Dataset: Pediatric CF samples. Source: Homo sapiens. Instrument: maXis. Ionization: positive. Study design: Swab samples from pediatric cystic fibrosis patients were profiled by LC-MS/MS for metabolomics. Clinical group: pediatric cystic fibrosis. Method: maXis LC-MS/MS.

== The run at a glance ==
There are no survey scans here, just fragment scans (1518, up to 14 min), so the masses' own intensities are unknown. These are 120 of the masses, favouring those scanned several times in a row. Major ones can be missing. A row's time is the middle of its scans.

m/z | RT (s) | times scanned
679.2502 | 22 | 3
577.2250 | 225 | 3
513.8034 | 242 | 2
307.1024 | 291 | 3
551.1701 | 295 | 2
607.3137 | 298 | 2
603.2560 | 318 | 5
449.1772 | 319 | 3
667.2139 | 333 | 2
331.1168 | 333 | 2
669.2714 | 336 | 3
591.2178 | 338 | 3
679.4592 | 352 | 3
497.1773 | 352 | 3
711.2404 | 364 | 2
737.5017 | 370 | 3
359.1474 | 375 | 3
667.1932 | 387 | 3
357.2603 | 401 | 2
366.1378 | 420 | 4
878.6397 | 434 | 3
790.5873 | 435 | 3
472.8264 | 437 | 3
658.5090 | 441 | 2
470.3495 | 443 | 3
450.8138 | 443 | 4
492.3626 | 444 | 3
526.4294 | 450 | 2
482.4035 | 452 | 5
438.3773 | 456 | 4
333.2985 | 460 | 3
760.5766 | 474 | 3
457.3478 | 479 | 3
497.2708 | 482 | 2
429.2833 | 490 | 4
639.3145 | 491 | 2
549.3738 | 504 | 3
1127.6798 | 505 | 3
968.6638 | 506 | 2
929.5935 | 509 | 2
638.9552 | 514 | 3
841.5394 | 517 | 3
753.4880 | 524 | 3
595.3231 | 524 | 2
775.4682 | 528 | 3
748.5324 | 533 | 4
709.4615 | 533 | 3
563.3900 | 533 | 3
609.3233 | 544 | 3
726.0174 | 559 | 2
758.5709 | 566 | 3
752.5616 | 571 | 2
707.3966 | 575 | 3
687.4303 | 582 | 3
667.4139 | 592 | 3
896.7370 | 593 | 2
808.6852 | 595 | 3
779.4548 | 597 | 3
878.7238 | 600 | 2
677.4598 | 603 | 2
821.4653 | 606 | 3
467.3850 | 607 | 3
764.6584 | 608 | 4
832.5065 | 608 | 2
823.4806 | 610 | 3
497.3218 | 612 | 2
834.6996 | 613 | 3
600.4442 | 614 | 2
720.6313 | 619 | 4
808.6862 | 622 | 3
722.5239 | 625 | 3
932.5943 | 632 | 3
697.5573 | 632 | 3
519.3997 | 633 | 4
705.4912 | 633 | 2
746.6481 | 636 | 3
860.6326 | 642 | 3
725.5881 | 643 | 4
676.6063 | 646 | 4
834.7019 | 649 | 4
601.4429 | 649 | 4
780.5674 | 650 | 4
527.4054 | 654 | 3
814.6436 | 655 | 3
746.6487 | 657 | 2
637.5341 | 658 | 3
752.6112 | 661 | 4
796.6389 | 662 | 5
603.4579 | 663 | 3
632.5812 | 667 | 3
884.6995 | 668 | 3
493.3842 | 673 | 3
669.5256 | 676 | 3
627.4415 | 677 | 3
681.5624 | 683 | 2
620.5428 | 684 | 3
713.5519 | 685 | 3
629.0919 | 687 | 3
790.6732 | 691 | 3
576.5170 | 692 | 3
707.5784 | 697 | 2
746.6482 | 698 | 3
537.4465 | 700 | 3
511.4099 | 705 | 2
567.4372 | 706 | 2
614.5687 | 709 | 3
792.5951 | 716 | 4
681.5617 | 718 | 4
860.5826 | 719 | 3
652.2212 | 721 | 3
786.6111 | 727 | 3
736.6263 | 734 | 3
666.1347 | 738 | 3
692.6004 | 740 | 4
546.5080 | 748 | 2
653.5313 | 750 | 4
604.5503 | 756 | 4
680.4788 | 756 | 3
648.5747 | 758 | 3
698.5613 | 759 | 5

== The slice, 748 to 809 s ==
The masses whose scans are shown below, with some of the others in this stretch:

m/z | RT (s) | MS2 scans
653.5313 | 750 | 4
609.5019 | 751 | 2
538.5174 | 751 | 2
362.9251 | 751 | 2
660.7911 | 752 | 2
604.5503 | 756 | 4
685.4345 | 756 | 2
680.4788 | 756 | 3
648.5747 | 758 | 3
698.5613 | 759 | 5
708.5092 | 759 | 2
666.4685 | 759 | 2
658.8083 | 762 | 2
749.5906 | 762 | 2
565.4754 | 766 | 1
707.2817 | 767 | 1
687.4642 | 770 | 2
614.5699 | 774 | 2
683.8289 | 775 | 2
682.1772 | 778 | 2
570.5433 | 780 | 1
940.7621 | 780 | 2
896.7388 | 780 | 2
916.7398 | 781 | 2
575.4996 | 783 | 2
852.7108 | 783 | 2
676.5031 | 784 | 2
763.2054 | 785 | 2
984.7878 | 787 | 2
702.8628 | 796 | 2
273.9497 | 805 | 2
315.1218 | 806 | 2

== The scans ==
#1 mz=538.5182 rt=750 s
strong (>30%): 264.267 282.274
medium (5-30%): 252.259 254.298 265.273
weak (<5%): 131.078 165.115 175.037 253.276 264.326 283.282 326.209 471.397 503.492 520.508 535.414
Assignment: Probably Cer 34:1;O2, C34H67NO3, as [M+H]+. A better scan would help confirm this. Confidence 0.73.
Annotated peaks: 520.508 C34H66NO2+; 264.267 C18H34N+

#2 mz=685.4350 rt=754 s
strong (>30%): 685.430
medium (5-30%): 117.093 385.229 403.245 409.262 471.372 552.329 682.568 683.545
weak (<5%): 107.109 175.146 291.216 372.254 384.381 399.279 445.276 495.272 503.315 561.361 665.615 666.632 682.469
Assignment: The ion is C42H63NaO4P+. This ion alone may not settle the call.

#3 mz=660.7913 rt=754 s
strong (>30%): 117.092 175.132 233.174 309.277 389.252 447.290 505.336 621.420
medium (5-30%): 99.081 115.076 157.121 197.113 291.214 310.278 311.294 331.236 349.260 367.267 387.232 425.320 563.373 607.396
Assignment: Fragments with one fitting formula: 117.092 C6H13O2+, 115.076 C6H11O2+, 99.081 C6H11O+. No confident formula. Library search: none.

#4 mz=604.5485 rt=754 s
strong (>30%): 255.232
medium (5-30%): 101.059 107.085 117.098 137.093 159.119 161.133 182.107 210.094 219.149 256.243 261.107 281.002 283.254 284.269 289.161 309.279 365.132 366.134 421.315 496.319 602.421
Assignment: Fragments with one fitting formula: 161.133 C12H17+, 107.085 C8H11+. Formula candidates: C35H74NO6+ 0.15. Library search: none.

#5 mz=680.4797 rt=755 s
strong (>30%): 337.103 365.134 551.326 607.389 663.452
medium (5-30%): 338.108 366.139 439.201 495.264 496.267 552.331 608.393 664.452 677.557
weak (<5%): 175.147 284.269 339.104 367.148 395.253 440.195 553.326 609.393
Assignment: Ion formula probably C42H67NO4P+. A better scan would help confirm this.

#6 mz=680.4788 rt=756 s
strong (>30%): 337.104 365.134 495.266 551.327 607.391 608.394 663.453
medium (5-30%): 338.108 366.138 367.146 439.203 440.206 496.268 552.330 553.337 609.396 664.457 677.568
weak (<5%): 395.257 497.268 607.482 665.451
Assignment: Ion formula probably C42H67NO4P+. Confidence 0.84. Likely class: Organic phosphoric acids and derivatives. A better scan would help confirm this.
Annotated peaks: 663.453 C42H64O4P+; 607.391 C38H56O4P+; 551.327 C34H48O4P+; 495.266 C30H40O4P+; 439.203 C26H32O4P+

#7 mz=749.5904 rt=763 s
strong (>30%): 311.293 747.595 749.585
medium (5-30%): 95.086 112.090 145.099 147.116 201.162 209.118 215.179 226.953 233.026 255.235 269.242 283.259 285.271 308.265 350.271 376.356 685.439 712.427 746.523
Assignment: Fragments with one fitting formula: 147.116 C11H15+. No confident formula. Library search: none.

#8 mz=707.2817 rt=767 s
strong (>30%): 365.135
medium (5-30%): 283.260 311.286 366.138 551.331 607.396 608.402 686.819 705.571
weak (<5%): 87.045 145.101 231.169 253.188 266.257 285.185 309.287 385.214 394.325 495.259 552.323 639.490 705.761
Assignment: Ion formula probably C40H44NaO10+. Confidence 0.58.
Annotated peaks: 365.135 C20H22NaO5+; 145.101 C11H13+

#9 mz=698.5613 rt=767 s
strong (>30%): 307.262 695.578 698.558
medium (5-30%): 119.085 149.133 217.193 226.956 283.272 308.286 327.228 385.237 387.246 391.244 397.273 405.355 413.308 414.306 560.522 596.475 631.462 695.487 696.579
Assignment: Fragments with one fitting formula: 149.133 C11H17+, 119.085 C9H11+. No confident formula. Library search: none.

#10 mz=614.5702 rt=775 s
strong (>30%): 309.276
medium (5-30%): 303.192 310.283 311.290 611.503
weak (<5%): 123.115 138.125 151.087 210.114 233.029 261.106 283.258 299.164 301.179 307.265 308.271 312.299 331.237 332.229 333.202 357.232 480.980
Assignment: Ion C37H76NO5+, likely [M+NH4]+ of C37H72O5; structure open. Confidence 0.80.
Annotated peaks: 309.276 C20H37O2+

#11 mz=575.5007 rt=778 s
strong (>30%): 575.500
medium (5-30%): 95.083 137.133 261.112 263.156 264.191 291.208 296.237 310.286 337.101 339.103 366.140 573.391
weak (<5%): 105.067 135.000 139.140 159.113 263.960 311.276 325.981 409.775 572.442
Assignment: Ion formula probably C35H68NaO4+. This ion alone may not settle the call.

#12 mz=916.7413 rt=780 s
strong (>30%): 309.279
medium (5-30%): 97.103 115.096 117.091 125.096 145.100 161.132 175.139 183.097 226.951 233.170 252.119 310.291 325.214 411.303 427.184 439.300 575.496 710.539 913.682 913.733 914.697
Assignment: Ion formula probably C59H98NO6+.
Annotated peaks: 439.300 C32H39O+; 411.303 C31H39+; 325.214 C22H29O2+; 309.279 C20H37O2+; 161.132 C12H17+; 145.100 C11H13+; 125.096 C8H13O+; 117.091 C6H13O2+

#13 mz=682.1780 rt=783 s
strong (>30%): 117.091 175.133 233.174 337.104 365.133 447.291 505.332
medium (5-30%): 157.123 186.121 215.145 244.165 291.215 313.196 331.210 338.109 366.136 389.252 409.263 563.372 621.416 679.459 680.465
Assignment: Fragments with one fitting formula: 157.123 C9H17O2+, 117.091 C6H13O2+. No confident formula. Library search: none.

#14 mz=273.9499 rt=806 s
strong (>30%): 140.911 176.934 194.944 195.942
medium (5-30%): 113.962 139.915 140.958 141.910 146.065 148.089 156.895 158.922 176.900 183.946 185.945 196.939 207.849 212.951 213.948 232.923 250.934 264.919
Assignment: Likely inorganic or metal-containing ion. Confidence 0.65.

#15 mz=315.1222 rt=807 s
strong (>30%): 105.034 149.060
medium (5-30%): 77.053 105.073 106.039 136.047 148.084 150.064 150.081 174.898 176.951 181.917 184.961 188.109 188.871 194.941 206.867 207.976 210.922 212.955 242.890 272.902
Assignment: Likely Diethylene glycol dibenzoate, O=C(OCCOCCOC(=O)c1ccccc1)c1ccccc1 or a close isomer (C18H18O5, [M+H]+). Confidence 0.75. Likely class: Benzene and substituted derivatives.
Structure candidates for C18H18O5 [M+H]+, most likely first: Diethylene glycol dibenzoate, O=C(OCCOCCOC(=O)c1ccccc1)c1ccccc1 0.50; 2-[2-(2-benzoyloxyethoxy)ethyl]benzoic acid, O=C(OCCOCCc1ccccc1C(=O)O)c1ccccc1 0.07; other 0.43
Annotated peaks: 149.060 C9H9O2+; 105.034 C7H5O+

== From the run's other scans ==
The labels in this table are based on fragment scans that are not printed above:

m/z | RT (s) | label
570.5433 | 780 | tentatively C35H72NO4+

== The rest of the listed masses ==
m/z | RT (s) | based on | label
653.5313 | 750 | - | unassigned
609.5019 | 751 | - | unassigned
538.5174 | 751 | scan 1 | likely Cer 34:1;O2, C34H67NO3 [M+H]+
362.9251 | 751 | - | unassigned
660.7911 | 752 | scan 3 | unassigned
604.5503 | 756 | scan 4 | unassigned
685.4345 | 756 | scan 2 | probably C42H63NaO4P+
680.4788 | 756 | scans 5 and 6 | tentatively C42H67NO4P+
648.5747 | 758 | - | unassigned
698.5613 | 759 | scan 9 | unassigned
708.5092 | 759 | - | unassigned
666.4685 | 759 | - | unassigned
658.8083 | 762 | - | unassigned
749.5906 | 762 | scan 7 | unassigned
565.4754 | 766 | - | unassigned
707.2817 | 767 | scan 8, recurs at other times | tentatively C40H44NaO10+ (perhaps background, or a peak's tail)
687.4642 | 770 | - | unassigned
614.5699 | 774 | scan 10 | probably C37H72O5 [M+NH4]+
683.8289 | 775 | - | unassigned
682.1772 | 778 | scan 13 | unassigned
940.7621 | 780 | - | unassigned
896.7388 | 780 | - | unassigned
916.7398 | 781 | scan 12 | tentatively C59H98NO6+
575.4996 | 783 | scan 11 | tentatively C35H68NaO4+
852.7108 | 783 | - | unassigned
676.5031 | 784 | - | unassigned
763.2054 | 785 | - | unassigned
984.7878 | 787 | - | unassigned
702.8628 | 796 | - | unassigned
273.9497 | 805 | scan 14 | probably an inorganic or metal-containing ion
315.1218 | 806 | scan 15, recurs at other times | likely Diethylene glycol dibenzoate or an isomer, C18H18O5 [M+H]+, usually a lab contaminant (perhaps background, or a peak's tail)